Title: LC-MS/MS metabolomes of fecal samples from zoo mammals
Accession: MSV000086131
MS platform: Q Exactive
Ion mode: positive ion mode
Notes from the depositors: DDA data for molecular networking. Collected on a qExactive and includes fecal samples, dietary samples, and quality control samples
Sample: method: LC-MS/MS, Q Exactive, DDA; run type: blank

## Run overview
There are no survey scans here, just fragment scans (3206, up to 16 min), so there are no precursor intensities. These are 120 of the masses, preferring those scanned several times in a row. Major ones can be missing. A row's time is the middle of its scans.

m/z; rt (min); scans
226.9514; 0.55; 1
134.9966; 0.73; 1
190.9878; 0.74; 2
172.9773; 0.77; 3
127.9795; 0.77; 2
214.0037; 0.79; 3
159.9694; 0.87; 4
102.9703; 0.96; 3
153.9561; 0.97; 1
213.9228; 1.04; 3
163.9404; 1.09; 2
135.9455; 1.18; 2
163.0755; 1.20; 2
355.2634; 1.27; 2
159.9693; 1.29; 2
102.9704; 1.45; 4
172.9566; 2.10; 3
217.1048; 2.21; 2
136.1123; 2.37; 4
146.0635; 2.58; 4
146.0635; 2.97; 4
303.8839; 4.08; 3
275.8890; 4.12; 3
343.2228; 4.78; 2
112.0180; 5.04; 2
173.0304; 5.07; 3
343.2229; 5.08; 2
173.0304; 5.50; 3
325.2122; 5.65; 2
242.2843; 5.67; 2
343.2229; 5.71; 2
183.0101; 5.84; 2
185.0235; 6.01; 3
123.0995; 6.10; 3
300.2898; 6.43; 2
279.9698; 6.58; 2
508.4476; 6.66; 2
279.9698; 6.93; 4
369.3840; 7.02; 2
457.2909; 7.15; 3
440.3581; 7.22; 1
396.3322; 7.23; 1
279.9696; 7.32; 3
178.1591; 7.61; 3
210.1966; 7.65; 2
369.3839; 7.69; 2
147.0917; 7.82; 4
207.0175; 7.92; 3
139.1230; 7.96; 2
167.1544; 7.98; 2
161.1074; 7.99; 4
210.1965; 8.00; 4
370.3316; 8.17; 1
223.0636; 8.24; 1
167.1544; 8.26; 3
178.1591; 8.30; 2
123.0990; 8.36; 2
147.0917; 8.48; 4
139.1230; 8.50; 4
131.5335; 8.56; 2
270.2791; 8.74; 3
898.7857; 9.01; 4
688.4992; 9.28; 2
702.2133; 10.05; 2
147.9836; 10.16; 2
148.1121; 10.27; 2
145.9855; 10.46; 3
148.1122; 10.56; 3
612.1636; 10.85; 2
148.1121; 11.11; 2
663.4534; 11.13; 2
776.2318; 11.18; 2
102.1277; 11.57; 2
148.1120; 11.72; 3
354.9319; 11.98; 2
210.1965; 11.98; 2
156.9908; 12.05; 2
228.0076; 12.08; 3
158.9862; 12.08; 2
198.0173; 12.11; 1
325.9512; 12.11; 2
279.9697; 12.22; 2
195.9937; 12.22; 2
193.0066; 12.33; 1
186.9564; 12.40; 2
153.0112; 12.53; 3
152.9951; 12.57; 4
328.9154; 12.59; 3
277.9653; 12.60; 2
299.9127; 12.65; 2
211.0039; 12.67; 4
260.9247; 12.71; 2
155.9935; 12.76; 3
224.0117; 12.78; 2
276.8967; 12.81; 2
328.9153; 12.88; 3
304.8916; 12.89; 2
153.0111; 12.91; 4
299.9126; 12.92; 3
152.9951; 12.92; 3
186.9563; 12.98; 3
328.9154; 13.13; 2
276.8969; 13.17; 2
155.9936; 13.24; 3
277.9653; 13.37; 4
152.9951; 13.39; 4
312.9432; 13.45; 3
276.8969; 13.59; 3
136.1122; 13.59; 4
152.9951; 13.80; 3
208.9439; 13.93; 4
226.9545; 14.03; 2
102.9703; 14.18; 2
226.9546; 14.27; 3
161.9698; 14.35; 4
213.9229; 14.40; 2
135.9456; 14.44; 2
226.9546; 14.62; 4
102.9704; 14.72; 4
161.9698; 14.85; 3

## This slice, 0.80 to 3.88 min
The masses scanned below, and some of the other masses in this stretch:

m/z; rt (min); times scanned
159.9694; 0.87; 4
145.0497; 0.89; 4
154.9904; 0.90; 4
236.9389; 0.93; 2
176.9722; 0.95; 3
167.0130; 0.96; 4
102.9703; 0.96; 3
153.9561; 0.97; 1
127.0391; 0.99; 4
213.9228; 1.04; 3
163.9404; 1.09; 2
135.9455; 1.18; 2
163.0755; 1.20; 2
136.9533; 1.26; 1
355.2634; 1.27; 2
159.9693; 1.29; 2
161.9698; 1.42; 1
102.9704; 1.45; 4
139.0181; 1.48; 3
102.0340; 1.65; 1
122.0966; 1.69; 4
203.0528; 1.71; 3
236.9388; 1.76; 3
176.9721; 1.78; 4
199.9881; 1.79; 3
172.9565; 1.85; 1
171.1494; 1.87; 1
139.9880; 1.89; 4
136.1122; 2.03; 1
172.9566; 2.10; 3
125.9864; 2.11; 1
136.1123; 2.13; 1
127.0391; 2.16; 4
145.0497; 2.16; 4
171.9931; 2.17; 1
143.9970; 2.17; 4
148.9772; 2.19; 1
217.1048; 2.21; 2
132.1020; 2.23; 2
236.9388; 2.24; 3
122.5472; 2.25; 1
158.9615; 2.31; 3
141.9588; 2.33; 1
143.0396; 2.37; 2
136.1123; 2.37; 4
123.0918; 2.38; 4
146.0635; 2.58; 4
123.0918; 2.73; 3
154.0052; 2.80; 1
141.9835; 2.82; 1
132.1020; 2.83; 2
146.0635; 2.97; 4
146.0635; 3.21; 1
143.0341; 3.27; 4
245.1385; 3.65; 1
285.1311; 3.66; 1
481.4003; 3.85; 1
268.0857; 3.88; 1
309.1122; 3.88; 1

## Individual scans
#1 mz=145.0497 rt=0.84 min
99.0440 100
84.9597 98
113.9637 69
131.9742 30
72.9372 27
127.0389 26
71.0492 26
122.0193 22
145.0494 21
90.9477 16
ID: Ion formula probably C6H9O4+. Some main peaks are unassigned, so the spectrum may be mixed.

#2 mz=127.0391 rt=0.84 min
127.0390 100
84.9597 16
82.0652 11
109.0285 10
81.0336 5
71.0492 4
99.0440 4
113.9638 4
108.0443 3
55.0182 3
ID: Ion formula C6H7O3+; adduct and structure open.

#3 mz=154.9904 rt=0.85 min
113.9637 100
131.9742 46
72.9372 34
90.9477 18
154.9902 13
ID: Reads as inorganic or metal-containing ion. Confidence 0.80.

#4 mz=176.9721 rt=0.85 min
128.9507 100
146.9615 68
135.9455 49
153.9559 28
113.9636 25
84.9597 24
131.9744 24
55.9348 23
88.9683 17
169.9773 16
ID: Reads as inorganic or metal-containing ion. Confidence 0.80.

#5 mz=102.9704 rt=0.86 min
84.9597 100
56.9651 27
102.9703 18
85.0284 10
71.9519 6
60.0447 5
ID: Precursor loses H2O to 84.9597, CH2O2 to 56.9651.

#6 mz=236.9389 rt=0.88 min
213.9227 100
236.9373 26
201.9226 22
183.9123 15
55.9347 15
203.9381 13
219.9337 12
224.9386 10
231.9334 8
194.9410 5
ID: Reads as inorganic or metal-containing ion. Confidence 0.80.

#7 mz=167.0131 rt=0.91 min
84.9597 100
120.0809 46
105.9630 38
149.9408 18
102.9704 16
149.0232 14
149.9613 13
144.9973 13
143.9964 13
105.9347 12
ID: Reads as inorganic or metal-containing ion. Confidence 0.80.

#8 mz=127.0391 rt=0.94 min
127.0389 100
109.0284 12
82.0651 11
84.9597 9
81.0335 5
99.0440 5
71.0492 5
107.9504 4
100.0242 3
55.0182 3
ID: Ion formula probably C6H7O3+.

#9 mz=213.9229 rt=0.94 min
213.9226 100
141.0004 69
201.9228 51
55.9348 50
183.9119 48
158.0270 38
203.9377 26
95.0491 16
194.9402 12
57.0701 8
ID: Reads as inorganic or metal-containing ion. Confidence 0.80.

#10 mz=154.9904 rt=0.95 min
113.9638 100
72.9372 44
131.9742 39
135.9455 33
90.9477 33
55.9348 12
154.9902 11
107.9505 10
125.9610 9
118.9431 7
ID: Reads as inorganic or metal-containing ion. Confidence 0.80.

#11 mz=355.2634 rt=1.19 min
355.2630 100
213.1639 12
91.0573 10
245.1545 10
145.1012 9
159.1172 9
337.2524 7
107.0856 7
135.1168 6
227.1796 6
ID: Ion formula C24H35O2+; adduct and structure open. Confidence 0.95.
Assigned peaks:
107.0856 = C8H11+
135.1168 = C10H15+
145.1012 = C11H13+
159.1172 = C12H15+
213.1639 = C16H21+
227.1796 = C17H23+
245.1545 = C16H21O2+
337.2524 = C24H33O+ (loss of H2O)
355.2630 = C24H35O2+ precursor

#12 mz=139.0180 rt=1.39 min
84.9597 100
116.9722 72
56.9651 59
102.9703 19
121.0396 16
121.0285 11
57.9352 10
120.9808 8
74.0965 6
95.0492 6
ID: Reads as inorganic or metal-containing ion. Confidence 0.80.

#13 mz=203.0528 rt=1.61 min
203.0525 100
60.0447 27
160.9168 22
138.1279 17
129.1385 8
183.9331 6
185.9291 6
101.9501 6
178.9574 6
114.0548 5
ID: Ion formula C6H12NaO6+; adduct and structure open. Possibly formed in the source.

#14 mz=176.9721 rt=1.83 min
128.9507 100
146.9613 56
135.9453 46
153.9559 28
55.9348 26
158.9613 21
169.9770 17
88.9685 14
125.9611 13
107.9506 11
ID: Reads as inorganic or metal-containing ion. Confidence 0.80.

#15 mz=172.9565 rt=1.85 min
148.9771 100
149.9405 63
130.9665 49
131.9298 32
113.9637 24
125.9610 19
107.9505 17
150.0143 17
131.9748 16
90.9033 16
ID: Reads as inorganic or metal-containing ion. Confidence 0.80.

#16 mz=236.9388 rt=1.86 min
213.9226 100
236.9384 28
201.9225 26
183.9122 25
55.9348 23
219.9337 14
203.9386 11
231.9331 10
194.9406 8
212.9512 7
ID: Reads as inorganic or metal-containing ion. Confidence 0.80.

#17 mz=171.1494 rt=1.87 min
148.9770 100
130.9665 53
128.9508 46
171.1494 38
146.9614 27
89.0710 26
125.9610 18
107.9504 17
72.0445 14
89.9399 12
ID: Ion formula probably C9H19N2O+. Some main peaks are unassigned, so the spectrum may be mixed.

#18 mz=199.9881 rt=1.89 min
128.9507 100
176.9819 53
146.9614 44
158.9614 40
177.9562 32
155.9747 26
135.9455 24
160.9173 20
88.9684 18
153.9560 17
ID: Reads as inorganic or metal-containing ion. Confidence 0.80.

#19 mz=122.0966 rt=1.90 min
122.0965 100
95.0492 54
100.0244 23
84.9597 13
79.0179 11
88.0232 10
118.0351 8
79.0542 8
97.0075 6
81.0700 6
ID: Ion formula probably C8H12N+. Possibly formed in the source.

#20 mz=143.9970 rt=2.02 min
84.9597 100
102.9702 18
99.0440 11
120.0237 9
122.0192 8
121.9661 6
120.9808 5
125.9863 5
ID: Reads as inorganic or metal-containing ion. A better scan would help confirm this. Confidence 0.78.

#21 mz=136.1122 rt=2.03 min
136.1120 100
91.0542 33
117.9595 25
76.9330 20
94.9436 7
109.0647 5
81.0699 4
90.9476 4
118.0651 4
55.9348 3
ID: Ion formula C9H14N+; adduct and structure open.

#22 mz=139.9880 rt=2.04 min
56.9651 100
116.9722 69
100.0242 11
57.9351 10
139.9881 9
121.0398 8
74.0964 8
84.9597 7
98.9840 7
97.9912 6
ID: Reads as inorganic or metal-containing ion. Confidence 0.80.

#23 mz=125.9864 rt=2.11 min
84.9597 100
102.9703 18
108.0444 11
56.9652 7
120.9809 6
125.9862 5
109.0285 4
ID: Probably not a sample metabolite as such: calcium adduct ion, CaC3H4NO2+. Confidence 0.65.

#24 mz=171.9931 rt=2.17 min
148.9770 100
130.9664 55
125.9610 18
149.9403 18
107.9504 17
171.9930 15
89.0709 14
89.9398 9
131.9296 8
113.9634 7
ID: Reads as inorganic or metal-containing ion. Confidence 0.80.

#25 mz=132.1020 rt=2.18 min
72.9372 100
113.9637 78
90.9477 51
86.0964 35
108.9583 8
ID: Likely formula C6H13NO2 ([M+H]+, ion C6H14NO2+). Some main peaks are unassigned, so the spectrum may be mixed.

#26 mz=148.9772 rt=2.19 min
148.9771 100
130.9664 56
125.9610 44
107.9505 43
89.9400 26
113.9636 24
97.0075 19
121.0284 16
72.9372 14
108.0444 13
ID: Reads as inorganic or metal-containing ion. Confidence 0.80.

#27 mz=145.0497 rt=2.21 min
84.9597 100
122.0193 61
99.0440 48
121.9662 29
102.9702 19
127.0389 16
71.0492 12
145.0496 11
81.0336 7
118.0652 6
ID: Ion formula probably C6H9O4+. Some main peaks are unassigned, so the spectrum may be mixed.

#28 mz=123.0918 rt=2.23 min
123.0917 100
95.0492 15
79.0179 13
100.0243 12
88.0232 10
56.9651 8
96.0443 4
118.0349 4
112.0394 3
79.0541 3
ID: Ion formula C7H11N2+; adduct and structure open. Another ion of the same compound would help confirm this.

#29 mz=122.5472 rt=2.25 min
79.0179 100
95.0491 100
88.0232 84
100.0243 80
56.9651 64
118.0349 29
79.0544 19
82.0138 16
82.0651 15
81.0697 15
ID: Unknown.

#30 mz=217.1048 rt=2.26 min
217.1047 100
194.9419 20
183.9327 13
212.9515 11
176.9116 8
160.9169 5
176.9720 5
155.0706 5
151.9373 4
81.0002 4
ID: Ion formula probably C8H18NaO5+. Another ion of the same compound would help confirm this.

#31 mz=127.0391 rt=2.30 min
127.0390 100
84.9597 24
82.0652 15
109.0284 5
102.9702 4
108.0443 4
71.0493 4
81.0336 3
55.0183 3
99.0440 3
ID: Ion formula probably C6H7O3+. A better scan would help confirm this.

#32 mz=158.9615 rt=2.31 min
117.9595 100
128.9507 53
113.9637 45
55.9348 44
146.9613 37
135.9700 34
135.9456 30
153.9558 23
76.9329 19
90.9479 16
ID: Reads as salt cluster ion. Confidence 0.80.

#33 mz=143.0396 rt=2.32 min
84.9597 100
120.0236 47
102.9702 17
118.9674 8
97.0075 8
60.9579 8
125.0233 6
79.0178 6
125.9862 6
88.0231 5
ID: No confident match or formula.

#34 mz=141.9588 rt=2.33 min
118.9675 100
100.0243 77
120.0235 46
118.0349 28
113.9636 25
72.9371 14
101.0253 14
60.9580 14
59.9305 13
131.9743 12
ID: Reads as inorganic or metal-containing ion. Confidence 0.80.

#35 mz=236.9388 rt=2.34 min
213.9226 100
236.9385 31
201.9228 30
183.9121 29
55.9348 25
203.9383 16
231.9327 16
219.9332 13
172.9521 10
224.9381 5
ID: Reads as inorganic or metal-containing ion. Confidence 0.80.

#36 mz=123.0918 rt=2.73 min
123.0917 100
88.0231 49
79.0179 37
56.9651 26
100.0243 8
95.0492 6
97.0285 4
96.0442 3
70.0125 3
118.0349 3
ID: Ion formula probably C7H11N2+. This spectrum alone may not be enough to confirm it.

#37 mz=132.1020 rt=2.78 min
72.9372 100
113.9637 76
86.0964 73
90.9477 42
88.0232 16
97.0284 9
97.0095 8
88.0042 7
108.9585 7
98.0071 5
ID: Likely formula C6H13NO2 ([M+H]+, ion C6H14NO2+). Some main peaks are unassigned, so the spectrum may be mixed.

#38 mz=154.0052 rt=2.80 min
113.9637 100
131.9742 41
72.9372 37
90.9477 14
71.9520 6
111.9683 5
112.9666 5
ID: Reads as inorganic or metal-containing ion. Confidence 0.80.

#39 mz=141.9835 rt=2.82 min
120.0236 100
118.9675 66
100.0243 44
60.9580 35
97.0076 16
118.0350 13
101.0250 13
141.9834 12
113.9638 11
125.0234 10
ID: No annotation.

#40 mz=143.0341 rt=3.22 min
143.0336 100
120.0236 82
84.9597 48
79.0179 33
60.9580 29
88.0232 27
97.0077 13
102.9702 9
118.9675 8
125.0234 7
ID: Ion formula probably C6H7O4+. This spectrum alone may not be enough to confirm it. Some main peaks are unassigned, so the spectrum may be mixed.

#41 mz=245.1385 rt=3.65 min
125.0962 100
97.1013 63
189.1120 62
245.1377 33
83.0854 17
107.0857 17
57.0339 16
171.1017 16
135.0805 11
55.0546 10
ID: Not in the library, but it fragments like Diethyl 2-methyl-3-oxosuccinate (CCOC(=O)C(=O)C(C)C(=O)OCC) offset by +42.0470 = +C3H6. So [M+H]+ of C12H20O5. The formula is firmer than the structure.
Assigned peaks:
55.0546 = C4H7+
57.0339 = C3H5O+
83.0854 = C6H11+
97.1013 = C7H13+
107.0857 = C8H11+
125.0962 = C8H13O+
135.0805 = C9H11O+
171.1017 = C9H15O3+ (loss of C3H6O2)
189.1120 = C9H17O4+ (loss of C3H4O)
245.1377 = C12H21O5+ precursor

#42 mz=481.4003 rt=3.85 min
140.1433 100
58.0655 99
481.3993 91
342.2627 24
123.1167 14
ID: Putatively Bis(2,2,6,6-tetramethyl-4-piperidyl)sebacate (C28H52N2O4, [M+H]+): CC1(C)CC(OC(=O)CCCCCCCCC(=O)OC2CC(C)(C)NC(C)(C)C2)CC(C)(C)N1. Compound class: Lipids and lipid-like molecules > Fatty Acyls.
Assigned peaks:
58.0655 = C3H8N+
123.1167 = C9H15+
140.1433 = C9H18N+ from *C1CC(C)(C)NC(C)(C)C1
342.2627 = C19H36NO4+ from *OC(=O)CCCCCCCCC(=O)OC1CC(C)(C)NC(C)(C)C1
481.3993 = C28H53N2O4+ precursor

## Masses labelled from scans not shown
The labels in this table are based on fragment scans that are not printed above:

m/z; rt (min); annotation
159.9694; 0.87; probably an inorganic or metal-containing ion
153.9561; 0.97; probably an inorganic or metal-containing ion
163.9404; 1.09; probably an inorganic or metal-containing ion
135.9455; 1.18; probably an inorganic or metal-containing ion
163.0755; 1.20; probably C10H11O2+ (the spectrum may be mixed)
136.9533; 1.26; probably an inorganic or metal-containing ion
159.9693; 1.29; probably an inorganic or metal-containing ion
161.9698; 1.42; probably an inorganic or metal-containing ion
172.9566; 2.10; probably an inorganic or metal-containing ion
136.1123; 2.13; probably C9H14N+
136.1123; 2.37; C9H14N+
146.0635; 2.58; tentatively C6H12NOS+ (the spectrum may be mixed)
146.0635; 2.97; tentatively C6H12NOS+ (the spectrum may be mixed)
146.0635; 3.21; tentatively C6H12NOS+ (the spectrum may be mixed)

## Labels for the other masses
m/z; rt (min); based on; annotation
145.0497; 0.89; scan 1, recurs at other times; tentatively C6H9O4+ (the spectrum may be mixed) (perhaps background, or a peak's tail)
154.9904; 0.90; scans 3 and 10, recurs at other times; probably an inorganic or metal-containing ion (perhaps background, or a peak's tail)
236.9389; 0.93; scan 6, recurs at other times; probably an inorganic or metal-containing ion (perhaps background, or a peak's tail)
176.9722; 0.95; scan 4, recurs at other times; probably an inorganic or metal-containing ion (perhaps background, or a peak's tail)
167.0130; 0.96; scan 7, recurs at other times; probably an inorganic or metal-containing ion (perhaps background, or a peak's tail)
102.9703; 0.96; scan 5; not assigned
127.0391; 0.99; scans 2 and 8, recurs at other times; probably C6H7O3+ (perhaps background, or a peak's tail)
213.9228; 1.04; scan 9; probably an inorganic or metal-containing ion
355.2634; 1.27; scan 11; C24H35O2+
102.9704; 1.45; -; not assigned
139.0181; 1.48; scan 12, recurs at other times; probably an inorganic or metal-containing ion (perhaps background, or a peak's tail)
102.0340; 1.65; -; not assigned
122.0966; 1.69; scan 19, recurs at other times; tentatively C8H12N+ (perhaps background, or a peak's tail)
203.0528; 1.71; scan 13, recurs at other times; probably C6H12NaO6+ (perhaps background, or a peak's tail)
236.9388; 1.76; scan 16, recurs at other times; probably an inorganic or metal-containing ion (perhaps background, or a peak's tail)
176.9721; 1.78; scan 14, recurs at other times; probably an inorganic or metal-containing ion (perhaps background, or a peak's tail)
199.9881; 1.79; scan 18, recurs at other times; probably an inorganic or metal-containing ion (perhaps background, or a peak's tail)
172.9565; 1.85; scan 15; probably an inorganic or metal-containing ion
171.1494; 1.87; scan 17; tentatively C9H19N2O+ (the spectrum may be mixed)
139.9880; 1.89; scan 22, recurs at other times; probably an inorganic or metal-containing ion (perhaps background, or a peak's tail)
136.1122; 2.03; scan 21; probably C9H14N+
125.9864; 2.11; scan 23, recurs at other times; probably a calcium adduct ion (perhaps background, or a peak's tail)
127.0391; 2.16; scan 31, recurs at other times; tentatively C6H7O3+ (perhaps background, or a peak's tail)
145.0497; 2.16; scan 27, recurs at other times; tentatively C6H9O4+ (the spectrum may be mixed) (perhaps background, or a peak's tail)
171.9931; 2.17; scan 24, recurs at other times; probably an inorganic or metal-containing ion (perhaps background, or a peak's tail)
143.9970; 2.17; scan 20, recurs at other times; probably an inorganic or metal-containing ion (perhaps background, or a peak's tail)
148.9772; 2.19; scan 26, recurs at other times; probably an inorganic or metal-containing ion (perhaps background, or a peak's tail)
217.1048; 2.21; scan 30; tentatively C8H18NaO5+
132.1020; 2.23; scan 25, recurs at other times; probably C6H13NO2 [M+H]+ (the spectrum may be mixed) (perhaps background, or a peak's tail)
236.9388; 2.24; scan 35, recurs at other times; probably an inorganic or metal-containing ion (perhaps background, or a peak's tail)
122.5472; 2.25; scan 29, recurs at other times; not assigned (perhaps background, or a peak's tail)
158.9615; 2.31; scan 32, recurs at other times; probably a salt cluster ion (perhaps background, or a peak's tail)
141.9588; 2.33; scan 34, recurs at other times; probably an inorganic or metal-containing ion (perhaps background, or a peak's tail)
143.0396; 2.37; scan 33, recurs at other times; not assigned (perhaps background, or a peak's tail)
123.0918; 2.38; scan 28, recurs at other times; probably C7H11N2+ (perhaps background, or a peak's tail)
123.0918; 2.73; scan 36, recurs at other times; tentatively C7H11N2+ (perhaps background, or a peak's tail)
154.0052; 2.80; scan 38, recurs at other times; probably an inorganic or metal-containing ion (perhaps background, or a peak's tail)
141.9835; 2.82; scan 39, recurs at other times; not assigned (perhaps background, or a peak's tail)
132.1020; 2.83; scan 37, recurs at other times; probably C6H13NO2 [M+H]+ (the spectrum may be mixed) (perhaps background, or a peak's tail)
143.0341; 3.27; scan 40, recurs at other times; tentatively C6H7O4+ (the spectrum may be mixed) (perhaps background, or a peak's tail)
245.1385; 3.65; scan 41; probably C12H20O5 [M+H]+
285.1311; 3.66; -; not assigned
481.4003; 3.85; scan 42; putatively Bis(2,2,6,6-tetramethyl-4-piperidyl)sebacate, C28H52N2O4 [M+H]+, usually a lab contaminant
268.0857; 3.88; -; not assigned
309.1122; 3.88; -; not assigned